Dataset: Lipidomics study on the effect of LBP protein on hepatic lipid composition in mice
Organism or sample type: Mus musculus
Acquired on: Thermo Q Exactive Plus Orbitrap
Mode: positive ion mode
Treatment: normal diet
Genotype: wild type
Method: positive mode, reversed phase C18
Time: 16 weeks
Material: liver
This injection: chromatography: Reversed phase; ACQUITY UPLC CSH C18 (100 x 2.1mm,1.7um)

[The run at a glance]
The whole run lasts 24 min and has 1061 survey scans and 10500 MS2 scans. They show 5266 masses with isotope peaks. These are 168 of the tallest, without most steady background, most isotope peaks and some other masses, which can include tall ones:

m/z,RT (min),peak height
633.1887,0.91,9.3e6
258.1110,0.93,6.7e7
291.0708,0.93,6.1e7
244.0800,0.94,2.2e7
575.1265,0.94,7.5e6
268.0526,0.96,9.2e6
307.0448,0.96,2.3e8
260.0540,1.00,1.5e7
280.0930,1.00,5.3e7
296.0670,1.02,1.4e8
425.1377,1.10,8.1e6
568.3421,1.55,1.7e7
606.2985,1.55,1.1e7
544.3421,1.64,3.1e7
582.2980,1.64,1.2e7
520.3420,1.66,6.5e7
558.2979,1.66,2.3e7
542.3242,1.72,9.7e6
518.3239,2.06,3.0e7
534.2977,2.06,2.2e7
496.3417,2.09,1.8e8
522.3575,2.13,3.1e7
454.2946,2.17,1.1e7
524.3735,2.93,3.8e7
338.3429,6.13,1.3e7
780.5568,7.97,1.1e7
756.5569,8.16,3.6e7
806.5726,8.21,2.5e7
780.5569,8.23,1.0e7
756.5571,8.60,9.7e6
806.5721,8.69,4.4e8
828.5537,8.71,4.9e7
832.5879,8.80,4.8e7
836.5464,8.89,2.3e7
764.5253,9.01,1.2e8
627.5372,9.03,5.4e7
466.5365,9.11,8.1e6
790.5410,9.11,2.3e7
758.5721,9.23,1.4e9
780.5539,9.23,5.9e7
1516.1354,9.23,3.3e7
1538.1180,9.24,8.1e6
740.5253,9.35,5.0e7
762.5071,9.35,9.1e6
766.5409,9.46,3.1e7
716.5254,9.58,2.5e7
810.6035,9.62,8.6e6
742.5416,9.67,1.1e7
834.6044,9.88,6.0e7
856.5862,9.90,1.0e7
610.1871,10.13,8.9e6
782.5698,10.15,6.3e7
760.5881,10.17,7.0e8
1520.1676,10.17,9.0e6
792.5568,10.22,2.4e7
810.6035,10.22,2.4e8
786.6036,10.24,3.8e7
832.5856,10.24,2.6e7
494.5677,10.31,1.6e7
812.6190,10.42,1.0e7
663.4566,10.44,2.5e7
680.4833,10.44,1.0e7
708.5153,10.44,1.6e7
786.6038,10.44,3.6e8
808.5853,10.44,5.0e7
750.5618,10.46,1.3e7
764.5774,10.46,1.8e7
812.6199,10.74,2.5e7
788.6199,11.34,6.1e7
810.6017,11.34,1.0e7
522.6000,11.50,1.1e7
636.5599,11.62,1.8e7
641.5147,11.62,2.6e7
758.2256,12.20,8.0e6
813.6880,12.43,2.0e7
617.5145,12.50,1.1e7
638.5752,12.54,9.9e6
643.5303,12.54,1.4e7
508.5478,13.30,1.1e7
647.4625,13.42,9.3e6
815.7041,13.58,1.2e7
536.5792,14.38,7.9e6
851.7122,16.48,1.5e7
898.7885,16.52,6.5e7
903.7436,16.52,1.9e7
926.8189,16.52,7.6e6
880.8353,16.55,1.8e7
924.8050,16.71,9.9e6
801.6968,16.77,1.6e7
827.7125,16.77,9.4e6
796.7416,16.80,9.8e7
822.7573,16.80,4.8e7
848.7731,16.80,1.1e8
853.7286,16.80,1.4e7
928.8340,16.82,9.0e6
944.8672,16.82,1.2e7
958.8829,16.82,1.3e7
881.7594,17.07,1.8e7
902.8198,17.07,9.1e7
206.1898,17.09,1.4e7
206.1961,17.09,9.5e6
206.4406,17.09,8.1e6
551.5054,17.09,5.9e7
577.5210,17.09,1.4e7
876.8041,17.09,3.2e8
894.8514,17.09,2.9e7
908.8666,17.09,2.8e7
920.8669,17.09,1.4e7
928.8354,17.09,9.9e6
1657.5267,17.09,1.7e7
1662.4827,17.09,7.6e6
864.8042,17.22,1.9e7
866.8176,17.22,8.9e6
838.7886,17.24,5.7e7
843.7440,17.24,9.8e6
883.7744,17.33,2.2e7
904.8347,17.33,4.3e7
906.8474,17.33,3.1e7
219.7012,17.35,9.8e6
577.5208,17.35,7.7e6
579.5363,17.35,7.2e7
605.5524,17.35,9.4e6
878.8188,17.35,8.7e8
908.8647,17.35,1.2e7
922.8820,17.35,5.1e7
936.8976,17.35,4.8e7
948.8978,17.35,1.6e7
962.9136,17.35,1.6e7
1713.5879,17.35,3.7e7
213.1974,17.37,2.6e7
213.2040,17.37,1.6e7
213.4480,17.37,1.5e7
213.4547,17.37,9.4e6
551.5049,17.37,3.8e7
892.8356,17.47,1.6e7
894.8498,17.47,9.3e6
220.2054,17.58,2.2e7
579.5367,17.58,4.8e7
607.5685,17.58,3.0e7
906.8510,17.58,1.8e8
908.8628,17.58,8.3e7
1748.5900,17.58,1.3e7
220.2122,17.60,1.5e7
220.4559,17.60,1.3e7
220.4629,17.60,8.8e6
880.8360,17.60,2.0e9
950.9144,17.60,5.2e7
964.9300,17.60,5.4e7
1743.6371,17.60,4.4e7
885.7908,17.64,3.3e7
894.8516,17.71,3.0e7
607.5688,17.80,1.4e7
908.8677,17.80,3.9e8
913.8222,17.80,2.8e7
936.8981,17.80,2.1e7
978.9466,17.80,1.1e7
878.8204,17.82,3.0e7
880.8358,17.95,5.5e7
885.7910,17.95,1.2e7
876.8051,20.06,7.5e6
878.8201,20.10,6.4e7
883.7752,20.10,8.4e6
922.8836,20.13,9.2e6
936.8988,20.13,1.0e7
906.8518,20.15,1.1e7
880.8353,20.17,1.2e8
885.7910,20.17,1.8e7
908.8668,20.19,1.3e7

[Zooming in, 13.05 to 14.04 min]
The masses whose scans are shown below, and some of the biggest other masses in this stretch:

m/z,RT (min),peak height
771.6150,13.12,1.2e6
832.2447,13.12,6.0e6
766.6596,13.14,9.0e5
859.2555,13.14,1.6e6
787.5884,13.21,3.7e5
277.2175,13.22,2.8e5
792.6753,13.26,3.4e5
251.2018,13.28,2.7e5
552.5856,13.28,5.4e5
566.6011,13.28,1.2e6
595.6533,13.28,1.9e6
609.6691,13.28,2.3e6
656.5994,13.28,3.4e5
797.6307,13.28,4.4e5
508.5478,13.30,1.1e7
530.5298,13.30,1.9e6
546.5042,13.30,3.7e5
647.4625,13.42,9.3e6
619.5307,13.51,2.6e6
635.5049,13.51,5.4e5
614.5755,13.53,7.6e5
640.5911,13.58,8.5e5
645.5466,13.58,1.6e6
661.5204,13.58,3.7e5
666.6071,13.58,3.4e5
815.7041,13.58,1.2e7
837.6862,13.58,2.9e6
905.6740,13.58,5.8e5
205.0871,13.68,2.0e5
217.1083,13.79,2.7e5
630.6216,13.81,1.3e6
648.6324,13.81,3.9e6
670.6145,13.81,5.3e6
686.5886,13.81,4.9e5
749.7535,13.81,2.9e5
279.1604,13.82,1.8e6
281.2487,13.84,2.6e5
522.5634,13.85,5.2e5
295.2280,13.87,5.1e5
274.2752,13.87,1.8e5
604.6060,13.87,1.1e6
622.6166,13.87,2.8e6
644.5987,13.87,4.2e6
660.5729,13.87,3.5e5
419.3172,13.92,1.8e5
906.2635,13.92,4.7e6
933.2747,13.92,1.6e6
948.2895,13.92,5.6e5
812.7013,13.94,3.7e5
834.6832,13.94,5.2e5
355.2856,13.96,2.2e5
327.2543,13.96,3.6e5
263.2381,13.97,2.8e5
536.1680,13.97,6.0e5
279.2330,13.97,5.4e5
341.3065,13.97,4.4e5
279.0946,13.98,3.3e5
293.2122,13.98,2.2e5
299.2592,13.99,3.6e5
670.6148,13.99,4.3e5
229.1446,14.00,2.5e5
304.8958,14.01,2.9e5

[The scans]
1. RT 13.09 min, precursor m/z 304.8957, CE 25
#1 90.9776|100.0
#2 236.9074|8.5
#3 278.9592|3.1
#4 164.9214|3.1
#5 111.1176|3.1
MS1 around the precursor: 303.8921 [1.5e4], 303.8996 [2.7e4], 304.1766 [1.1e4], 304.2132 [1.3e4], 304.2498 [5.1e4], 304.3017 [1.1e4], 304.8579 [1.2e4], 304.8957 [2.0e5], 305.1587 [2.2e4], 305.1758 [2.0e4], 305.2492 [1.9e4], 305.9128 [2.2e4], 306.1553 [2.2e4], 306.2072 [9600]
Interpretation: Likely inorganic or metal-containing ion. This scan alone may not settle the call. Estimated probability 0.78.

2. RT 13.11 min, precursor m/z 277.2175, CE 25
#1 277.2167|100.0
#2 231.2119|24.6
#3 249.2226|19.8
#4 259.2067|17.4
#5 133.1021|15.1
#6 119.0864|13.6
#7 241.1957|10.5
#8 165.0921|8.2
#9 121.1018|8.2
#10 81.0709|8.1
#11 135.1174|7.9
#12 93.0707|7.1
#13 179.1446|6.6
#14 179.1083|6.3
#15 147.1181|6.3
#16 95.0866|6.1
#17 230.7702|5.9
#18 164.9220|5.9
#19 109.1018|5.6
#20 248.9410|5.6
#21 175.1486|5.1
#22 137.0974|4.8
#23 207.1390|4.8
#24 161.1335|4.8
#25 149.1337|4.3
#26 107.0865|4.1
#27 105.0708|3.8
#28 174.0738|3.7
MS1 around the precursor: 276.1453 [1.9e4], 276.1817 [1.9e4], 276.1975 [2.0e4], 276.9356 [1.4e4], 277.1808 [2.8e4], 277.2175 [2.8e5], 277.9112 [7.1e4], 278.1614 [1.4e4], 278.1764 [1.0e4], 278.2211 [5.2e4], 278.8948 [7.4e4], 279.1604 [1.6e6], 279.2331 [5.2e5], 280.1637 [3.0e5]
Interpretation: Mass differences fit CO to 249.2226, CH2O2 to 231.2119. By mass alone: 135.1174 C10H15+, 133.1021 C10H13+, 121.1018 C9H13+, 119.0864 C9H11+, 81.0709 C6H9+. No confident formula. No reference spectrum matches.

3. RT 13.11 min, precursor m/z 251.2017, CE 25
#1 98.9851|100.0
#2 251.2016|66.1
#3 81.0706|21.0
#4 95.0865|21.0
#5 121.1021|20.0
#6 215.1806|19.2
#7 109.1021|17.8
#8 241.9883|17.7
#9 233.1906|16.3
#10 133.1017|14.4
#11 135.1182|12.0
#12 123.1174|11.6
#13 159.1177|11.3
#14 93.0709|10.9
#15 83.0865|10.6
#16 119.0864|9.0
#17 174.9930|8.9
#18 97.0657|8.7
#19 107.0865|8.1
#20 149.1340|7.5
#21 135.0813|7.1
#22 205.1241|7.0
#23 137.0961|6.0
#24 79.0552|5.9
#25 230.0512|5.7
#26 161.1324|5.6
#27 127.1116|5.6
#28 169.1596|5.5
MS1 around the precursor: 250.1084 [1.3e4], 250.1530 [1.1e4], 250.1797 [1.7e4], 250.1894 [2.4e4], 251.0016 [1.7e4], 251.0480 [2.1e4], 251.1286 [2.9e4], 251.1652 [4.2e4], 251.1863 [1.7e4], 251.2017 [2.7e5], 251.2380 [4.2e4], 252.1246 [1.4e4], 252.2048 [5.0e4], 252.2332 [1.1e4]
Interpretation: Mass differences fit 2 H2O to 215.1806. Assigned ions: 95.0865 C7H11+, 81.0706 C6H9+. The ion is C16H27O2+. Estimated probability 1.00.

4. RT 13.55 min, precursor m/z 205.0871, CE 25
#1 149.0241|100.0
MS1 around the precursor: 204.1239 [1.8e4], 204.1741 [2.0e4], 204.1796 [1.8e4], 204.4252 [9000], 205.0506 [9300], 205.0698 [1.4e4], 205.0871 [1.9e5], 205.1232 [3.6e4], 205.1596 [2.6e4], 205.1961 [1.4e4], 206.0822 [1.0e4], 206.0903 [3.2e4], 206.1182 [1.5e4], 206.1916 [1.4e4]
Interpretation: Mass differences fit C4H8 to 149.0241. Likely Monobutyl phthalate, CCCCOC(=O)c1ccccc1C(=O)O or a close isomer (C12H14O4, [M+H-H2O]+). Estimated probability 0.85.
Possible structures for C12H14O4 [M+H-H2O]+ (probability):
- 40% Monobutyl phthalate, CCCCOC(=O)c1ccccc1C(=O)O
- 60% something else

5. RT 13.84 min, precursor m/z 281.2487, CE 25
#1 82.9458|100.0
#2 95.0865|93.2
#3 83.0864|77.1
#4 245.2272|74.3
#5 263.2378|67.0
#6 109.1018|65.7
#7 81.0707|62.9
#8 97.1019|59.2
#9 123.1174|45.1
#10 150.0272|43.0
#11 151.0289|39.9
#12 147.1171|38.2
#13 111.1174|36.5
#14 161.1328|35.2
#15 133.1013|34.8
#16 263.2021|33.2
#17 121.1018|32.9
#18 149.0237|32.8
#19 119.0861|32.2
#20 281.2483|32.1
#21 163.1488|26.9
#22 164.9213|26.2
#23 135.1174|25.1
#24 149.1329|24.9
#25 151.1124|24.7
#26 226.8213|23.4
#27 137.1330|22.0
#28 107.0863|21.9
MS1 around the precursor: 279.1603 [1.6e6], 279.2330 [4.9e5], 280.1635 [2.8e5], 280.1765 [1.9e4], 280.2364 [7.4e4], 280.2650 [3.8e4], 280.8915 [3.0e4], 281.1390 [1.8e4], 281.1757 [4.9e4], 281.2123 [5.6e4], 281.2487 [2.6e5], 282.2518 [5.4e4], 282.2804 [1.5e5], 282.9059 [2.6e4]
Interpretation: Mass differences fit 2 H2O to 245.2272. Assigned ions: 95.0865 C7H11+, 83.0864 C6H11+. The ion is C18H33O2+. Estimated probability 1.00.

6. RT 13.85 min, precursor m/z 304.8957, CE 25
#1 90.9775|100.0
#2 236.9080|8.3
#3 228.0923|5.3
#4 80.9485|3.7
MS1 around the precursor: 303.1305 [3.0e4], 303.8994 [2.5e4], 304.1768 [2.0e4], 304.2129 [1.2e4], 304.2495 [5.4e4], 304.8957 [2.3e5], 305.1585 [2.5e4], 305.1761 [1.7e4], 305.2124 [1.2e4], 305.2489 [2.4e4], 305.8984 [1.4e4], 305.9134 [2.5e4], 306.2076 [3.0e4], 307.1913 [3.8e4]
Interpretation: Likely inorganic or metal-containing ion. This scan alone may not settle the call. Estimated probability 0.78.

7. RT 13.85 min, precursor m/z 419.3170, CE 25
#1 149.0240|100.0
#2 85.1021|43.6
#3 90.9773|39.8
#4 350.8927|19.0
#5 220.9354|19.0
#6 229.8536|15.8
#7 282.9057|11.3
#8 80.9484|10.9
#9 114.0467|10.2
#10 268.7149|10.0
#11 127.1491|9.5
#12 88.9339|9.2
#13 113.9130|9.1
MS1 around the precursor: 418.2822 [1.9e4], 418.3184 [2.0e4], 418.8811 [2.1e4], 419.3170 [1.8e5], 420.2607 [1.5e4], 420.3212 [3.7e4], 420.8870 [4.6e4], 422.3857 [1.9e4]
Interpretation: Tentatively Diisononyl phthalate, CC(C)CCCCCCOC(=O)c1ccccc1C(=O)OCCCCCCC(C)C or a related isomer (C26H42O4, [M+H]+). Estimated probability 0.52. Class: Benzene and substituted derivatives. This scan alone may not settle the call.
Possible structures for C26H42O4 [M+H]+ (probability):
- 27% Diisononyl phthalate, CC(C)CCCCCCOC(=O)c1ccccc1C(=O)OCCCCCCC(C)C
- 4% Octyl decyl phthalate, CCCCCCCCCCOC(=O)c1ccccc1C(=O)OCCCCCCCC
- 4% bis(2-ethylheptyl) benzene-1,2-dicarboxylate, CCCCCC(CC)COC(=O)c1ccccc1C(=O)OCC(CC)CCCCC
- 3% Dinonyl phthalate, CCCCCCCCCOC(=O)c1ccccc1C(=O)OCCCCCCCCC
- 62% something else

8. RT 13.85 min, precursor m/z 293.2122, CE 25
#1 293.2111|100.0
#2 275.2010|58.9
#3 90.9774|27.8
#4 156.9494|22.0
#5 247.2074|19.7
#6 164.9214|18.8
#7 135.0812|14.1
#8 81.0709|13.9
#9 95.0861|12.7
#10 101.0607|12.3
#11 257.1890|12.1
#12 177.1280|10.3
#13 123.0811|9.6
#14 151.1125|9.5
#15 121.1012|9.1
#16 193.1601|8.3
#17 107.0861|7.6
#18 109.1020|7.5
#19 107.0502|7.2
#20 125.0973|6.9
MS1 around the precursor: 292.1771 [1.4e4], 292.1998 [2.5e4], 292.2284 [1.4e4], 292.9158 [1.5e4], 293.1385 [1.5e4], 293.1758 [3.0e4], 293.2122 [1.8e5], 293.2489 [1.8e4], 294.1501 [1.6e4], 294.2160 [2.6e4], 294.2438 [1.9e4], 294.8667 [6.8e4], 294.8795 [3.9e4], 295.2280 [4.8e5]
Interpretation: Mass differences fit CH2O2 to 247.2074. By mass alone: 135.0812 C9H11O+, 107.0861 C8H11+, 101.0607 C5H9O2+, 95.0861 C7H11+, 81.0709 C6H9+. No confident formula. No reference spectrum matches.

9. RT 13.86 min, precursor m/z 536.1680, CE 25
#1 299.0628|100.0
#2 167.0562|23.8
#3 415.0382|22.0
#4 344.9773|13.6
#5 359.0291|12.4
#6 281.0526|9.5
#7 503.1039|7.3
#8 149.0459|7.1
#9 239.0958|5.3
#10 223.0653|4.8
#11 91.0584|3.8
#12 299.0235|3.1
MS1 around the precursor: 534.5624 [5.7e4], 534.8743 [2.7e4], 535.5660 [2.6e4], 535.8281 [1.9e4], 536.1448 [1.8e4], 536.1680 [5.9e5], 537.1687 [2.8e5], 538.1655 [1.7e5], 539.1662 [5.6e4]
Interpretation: Likely siloxane background ion. Estimated probability 0.95.

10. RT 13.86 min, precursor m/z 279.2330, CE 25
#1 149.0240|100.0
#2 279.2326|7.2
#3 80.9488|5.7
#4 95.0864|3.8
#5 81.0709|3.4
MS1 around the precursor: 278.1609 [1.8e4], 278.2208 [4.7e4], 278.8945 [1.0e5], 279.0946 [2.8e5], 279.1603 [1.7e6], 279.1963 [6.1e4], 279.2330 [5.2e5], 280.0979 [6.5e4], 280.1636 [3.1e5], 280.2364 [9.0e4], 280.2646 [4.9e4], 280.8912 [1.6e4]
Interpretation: The ion is C18H31O2+. This scan alone may not settle the call. Much of the strong signal is not assigned to this ion. The spectrum may be mixed.

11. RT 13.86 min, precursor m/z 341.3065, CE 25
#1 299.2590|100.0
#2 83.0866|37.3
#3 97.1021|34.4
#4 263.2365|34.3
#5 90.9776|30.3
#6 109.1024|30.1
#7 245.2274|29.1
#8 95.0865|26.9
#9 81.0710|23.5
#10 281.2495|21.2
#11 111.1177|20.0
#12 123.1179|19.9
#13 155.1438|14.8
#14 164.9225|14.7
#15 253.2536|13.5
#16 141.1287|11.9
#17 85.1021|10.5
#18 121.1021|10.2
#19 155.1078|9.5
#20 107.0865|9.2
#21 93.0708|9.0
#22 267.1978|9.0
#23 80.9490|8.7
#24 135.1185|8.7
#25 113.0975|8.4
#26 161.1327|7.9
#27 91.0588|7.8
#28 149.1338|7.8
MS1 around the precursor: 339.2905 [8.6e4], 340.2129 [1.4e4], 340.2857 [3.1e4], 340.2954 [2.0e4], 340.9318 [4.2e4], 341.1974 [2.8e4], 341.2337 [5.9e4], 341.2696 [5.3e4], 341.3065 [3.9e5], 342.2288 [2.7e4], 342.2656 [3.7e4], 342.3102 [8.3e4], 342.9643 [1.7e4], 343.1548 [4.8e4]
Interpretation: By mass alone: 109.1024 C8H13+, 97.1021 C7H13+, 95.0865 C7H11+, 83.0866 C6H11+, 81.0710 C6H9+. No confident formula. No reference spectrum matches.

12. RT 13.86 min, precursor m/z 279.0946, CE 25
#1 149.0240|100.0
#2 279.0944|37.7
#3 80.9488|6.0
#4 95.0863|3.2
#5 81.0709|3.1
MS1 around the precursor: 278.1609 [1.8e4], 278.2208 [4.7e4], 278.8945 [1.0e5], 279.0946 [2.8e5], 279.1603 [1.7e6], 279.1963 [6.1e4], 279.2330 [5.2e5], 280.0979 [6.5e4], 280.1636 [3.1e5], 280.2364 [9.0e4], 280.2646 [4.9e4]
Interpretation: The ion is C18H16OP+. Much of the strong signal is not assigned to this ion. The spectrum may be mixed.

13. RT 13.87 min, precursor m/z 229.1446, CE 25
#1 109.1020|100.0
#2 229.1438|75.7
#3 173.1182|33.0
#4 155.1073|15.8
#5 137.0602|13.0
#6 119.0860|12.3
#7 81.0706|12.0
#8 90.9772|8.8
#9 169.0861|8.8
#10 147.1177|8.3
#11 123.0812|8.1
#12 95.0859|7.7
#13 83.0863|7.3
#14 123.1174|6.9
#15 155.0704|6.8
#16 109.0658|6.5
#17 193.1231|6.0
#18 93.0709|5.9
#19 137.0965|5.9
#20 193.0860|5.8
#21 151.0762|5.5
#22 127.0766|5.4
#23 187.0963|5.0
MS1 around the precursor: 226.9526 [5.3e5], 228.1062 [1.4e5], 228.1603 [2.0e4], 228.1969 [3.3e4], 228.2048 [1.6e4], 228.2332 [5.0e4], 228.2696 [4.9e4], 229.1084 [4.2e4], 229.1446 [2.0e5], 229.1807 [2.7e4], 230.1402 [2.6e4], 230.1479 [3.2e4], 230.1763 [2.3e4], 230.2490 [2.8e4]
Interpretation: By mass alone: 123.0812 C8H11O+, 109.1020 C8H13+, 95.0859 C7H11+, 83.0863 C6H11+, 81.0706 C6H9+. Candidate ion formulas, none certain: C12H21O4+ 0.84. If right, neutral C12H20O4, [M+H]+. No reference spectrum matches.

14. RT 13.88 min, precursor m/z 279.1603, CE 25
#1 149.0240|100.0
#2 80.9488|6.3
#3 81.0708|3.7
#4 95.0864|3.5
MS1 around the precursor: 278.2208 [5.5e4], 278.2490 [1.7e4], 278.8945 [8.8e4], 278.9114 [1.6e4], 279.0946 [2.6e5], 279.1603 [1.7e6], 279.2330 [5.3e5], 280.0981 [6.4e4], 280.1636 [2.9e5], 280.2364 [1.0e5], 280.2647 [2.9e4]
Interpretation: Likely formula C16H22O4 ([M+H]+, ion C16H23O4+). Estimated probability 0.96.

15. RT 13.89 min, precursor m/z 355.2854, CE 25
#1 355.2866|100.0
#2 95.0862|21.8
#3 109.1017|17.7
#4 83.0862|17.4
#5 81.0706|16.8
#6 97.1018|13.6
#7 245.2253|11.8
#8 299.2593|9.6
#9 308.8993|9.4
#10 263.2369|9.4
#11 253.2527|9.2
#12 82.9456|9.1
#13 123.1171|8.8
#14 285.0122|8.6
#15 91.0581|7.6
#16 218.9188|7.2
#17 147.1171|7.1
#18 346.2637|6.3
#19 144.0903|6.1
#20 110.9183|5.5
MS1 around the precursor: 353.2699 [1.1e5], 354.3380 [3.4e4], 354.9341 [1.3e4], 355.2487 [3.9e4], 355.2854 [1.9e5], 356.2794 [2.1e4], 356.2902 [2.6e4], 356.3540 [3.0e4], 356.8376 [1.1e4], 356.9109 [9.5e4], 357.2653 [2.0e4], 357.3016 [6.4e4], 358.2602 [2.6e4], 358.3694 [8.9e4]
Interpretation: The ion is C21H39O4+. This scan alone may not settle the call. Estimated probability 0.97.

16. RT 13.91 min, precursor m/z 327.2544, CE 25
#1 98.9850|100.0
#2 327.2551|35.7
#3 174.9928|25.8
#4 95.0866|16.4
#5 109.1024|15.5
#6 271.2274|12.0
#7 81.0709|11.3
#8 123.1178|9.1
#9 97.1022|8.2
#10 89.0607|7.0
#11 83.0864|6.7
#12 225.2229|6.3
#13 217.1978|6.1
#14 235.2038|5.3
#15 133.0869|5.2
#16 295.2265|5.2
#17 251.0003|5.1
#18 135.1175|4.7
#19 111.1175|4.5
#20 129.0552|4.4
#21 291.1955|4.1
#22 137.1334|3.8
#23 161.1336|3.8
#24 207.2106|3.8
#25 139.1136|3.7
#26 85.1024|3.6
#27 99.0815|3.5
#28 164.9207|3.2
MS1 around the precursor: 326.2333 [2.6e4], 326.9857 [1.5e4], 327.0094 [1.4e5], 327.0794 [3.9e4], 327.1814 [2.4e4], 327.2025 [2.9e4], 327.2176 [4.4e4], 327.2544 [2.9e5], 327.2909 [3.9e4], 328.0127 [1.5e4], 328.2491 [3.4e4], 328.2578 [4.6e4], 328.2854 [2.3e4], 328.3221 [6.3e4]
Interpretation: The ion is C19H35O4+. This scan alone may not settle the call. Much of the strong signal is not assigned to this ion. The spectrum may be mixed.

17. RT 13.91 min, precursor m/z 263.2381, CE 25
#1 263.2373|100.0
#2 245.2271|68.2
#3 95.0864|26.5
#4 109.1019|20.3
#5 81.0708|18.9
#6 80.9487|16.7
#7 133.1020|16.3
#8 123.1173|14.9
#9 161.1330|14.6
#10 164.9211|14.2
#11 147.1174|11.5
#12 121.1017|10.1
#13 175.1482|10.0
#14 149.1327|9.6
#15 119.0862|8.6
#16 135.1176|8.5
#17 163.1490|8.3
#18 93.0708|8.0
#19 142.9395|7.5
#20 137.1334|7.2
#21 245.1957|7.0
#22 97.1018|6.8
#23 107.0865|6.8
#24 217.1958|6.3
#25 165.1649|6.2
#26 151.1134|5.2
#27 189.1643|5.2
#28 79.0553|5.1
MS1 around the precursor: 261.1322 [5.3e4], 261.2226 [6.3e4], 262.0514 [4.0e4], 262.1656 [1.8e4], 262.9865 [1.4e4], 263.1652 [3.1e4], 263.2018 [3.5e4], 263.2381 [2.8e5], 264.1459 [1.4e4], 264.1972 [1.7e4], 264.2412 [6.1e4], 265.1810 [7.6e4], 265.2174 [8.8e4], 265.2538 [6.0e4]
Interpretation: By mass alone: 133.1020 C10H13+, 123.1173 C9H15+, 109.1019 C8H13+, 95.0864 C7H11+, 81.0708 C6H9+. No confident formula. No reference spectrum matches.

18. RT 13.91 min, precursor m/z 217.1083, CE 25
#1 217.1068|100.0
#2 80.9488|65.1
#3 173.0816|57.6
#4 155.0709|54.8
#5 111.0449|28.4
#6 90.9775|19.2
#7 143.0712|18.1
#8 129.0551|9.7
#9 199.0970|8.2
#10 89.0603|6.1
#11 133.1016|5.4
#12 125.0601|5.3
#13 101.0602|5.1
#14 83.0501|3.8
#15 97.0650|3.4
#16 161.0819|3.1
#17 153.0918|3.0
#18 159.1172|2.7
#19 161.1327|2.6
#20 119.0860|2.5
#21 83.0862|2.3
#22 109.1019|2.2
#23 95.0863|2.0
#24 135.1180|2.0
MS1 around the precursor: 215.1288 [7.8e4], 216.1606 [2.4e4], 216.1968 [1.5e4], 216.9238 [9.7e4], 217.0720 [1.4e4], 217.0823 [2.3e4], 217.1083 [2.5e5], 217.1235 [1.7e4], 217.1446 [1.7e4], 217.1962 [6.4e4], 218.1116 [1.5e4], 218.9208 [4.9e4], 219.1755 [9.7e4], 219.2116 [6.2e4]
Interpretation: By mass alone: 143.0712 C7H11O3+, 111.0449 C6H7O2+, 101.0602 C5H9O2+, 89.0603 C4H9O2+, 83.0501 C5H7O+. No confident formula. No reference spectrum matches.

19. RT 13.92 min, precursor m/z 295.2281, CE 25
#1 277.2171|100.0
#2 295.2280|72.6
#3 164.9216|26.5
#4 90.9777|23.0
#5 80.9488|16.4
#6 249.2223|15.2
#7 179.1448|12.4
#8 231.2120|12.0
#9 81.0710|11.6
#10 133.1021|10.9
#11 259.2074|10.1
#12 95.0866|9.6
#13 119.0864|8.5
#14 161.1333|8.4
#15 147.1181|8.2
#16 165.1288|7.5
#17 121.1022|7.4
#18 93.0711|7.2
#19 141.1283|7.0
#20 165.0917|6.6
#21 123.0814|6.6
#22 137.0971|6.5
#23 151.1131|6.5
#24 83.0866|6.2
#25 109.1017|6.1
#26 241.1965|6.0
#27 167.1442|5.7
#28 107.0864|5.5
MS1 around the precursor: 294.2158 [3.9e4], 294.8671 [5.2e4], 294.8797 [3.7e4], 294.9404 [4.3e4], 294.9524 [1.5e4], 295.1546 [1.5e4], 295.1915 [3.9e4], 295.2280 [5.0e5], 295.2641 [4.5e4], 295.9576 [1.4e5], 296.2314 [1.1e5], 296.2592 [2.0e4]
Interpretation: Mass differences fit 2 H2O to 259.2074, CH2O2 to 249.2223, CH2O2 + H2O to 231.2120. The ion is C18H31O3+.

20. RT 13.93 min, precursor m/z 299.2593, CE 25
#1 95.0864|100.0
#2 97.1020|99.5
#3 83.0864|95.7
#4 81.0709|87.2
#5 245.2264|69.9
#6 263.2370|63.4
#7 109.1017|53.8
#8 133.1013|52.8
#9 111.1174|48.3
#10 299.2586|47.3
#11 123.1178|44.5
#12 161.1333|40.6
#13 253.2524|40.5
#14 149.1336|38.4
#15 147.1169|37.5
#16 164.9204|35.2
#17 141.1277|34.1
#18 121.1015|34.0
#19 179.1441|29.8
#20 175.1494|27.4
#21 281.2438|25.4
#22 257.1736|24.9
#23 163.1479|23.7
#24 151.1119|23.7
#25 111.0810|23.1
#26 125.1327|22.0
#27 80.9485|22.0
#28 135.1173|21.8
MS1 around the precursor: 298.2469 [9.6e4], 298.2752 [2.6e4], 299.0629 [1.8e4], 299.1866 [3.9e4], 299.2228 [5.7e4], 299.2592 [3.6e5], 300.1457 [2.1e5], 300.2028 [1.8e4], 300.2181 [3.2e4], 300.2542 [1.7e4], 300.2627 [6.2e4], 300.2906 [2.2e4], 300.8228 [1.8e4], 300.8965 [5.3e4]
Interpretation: Likely formula C18H34O3 ([M+H]+, ion C18H35O3+). Estimated probability 0.79.
Possible structures for C18H34O3 [M+H]+ (probability):
- 11% FA 18:1+1O, CCCCCCCCC1OC1CCCCCCCC(=O)O
- 5% 10-Oxooctadecanoic acid, CCCCCCCCC(=O)CCCCCCCCC(=O)O
- 4% 12-Oxooctadecanoic acid, CCCCCCC(=O)CCCCCCCCCCC(=O)O
- 80% something else

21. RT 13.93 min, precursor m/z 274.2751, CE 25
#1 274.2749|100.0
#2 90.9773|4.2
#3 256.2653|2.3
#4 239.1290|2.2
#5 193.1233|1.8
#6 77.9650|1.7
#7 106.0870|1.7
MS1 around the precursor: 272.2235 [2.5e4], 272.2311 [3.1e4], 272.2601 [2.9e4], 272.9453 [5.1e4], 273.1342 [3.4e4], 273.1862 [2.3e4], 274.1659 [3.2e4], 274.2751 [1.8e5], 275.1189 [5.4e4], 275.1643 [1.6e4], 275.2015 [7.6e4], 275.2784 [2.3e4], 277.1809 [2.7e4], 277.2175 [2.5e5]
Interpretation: Mass differences fit H2O to 256.2653. The ion is C16H36NO2+.

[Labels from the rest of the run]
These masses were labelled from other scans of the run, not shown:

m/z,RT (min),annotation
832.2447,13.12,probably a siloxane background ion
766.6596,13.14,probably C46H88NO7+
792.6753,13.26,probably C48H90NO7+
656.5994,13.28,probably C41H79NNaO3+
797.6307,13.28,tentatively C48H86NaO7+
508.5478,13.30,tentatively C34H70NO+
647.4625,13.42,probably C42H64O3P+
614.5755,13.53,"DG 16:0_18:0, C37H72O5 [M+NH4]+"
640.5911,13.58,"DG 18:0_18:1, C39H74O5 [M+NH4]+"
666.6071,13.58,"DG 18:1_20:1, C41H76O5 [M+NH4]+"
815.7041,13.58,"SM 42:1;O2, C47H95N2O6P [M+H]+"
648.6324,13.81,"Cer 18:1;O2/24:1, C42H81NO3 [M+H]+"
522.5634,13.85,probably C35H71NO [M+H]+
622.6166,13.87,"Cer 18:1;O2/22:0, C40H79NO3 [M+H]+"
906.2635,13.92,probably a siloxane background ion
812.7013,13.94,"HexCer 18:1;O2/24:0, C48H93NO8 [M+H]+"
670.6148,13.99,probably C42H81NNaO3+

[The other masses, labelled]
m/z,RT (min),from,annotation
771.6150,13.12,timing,probably [M+Na]+ of the molecule that gives 766.6596 (C46H84O7)
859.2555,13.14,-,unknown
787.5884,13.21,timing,probably [M+K]+ of the molecule that gives 766.6596 (C46H84O7)
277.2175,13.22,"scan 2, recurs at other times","unknown (perhaps background, or a peak's tail)"
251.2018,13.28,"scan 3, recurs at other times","C16H27O2+ (perhaps background, or a peak's tail)"
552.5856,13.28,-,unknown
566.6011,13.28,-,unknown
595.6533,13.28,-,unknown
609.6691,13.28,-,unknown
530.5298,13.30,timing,probably [M+Na]+ of the molecule that gives 508.5478 (tentatively C34H69NO)
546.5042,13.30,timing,probably [M+K]+ of the molecule that gives 508.5478 (tentatively C34H69NO)
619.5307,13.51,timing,probably [M+Na]+ of the molecule that gives 614.5755 (DG 16:0_18:0)
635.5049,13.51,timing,probably [M+K]+ of the molecule that gives 614.5755 (DG 16:0_18:0)
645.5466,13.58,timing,probably [M+Na]+ of the molecule that gives 640.5911 (DG 18:0_18:1)
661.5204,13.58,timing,probably [M+K]+ of the molecule that gives 640.5911 (DG 18:0_18:1)
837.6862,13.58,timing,probably [M+Na]+ of the molecule that gives 815.7041 (SM 42:1;O2)
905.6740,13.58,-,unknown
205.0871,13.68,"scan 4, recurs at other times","likely Monobutyl phthalate or an isomer, C12H14O4 [M+H-H2O]+, usually a lab contaminant (perhaps background, or a peak's tail)"
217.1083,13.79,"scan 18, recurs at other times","unknown (perhaps background, or a peak's tail)"
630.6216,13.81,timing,probably [M+H-H2O]+ of the molecule that gives 648.6324 (Cer 18:1;O2/24:1)
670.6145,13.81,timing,probably [M+Na]+ of the molecule that gives 648.6324 (Cer 18:1;O2/24:1)
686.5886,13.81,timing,probably [M+K]+ of the molecule that gives 648.6324 (Cer 18:1;O2/24:1)
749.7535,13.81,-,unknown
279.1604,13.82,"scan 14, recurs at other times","probably C16H22O4 [M+H]+ (perhaps background, or a peak's tail)"
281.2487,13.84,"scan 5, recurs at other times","C18H33O2+ (perhaps background, or a peak's tail)"
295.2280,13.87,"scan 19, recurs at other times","probably C18H31O3+ (perhaps background, or a peak's tail)"
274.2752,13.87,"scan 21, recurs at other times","probably C16H36NO2+ (perhaps background, or a peak's tail)"
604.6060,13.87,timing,probably [M+H-H2O]+ of the molecule that gives 622.6166 (Cer 18:1;O2/22:0)
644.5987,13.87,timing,probably [M+Na]+ of the molecule that gives 622.6166 (Cer 18:1;O2/22:0)
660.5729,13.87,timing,probably [M+K]+ of the molecule that gives 622.6166 (Cer 18:1;O2/22:0)
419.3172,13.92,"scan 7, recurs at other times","tentatively Diisononyl phthalate or an isomer, C26H42O4 [M+H]+, usually a lab contaminant (perhaps background, or a peak's tail)"
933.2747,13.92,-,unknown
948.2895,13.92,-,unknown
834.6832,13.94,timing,probably [M+Na]+ of the molecule that gives 812.7013 (HexCer 18:1;O2/24:0)
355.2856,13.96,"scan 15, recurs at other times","probably C21H39O4+ (perhaps background, or a peak's tail)"
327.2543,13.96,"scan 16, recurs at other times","probably C19H35O4+ (the spectrum may be mixed) (perhaps background, or a peak's tail)"
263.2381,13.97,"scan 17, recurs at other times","unknown (perhaps background, or a peak's tail)"
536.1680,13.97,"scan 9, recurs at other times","probably a siloxane background ion (perhaps background, or a peak's tail)"
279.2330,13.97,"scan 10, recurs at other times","probably C18H31O2+ (the spectrum may be mixed) (perhaps background, or a peak's tail)"
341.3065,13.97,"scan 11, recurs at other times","unknown (perhaps background, or a peak's tail)"
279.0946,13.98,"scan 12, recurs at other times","probably C18H16OP+ (the spectrum may be mixed) (perhaps background, or a peak's tail)"
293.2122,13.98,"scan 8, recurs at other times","unknown (perhaps background, or a peak's tail)"
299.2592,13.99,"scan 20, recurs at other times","probably C18H34O3 [M+H]+ (perhaps background, or a peak's tail)"
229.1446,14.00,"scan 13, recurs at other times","unknown (perhaps background, or a peak's tail)"
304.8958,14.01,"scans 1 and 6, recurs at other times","probably an inorganic or metal-containing ion (perhaps background, or a peak's tail)"

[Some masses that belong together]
- At 13.14 min, 3 masses probably come from one molecule, C46H84O7: 766.6596 [M+NH4]+, 771.6150 [M+Na]+ and 787.5884 [M+K]+.
- At 13.30 min, 3 masses probably come from one molecule, C34H69NO: 508.5478 [M+H]+, 530.5298 [M+Na]+ and 546.5042 [M+K]+.
- At 13.53 min, 3 masses probably come from one molecule, DG 16:0_18:0 (C37H72O5): 614.5755 [M+NH4]+, 619.5307 [M+Na]+ and 635.5049 [M+K]+.
- At 13.58 min, 2 masses probably come from one molecule, SM 42:1;O2 (C47H95N2O6P): 815.7041 [M+H]+ and 837.6862 [M+Na]+.
- At 13.58 min, 3 masses probably come from one molecule, DG 18:0_18:1 (C39H74O5): 640.5911 [M+NH4]+, 645.5466 [M+Na]+ and 661.5204 [M+K]+.
- At 13.81 min, 4 masses probably come from one molecule, Cer 18:1;O2/24:1 (C42H81NO3): 648.6324 [M+H]+, 670.6145 [M+Na]+, 686.5886 [M+K]+ and 630.6216 [M+H-H2O]+.
- At 13.87 min, 4 masses probably come from one molecule, Cer 18:1;O2/22:0 (C40H79NO3): 622.6166 [M+H]+, 644.5987 [M+Na]+, 660.5729 [M+K]+ and 604.6060 [M+H-H2O]+.
- At 13.94 min, 2 masses probably come from one molecule, HexCer 18:1;O2/24:0 (C48H93NO8): 812.7013 [M+H]+ and 834.6832 [M+Na]+.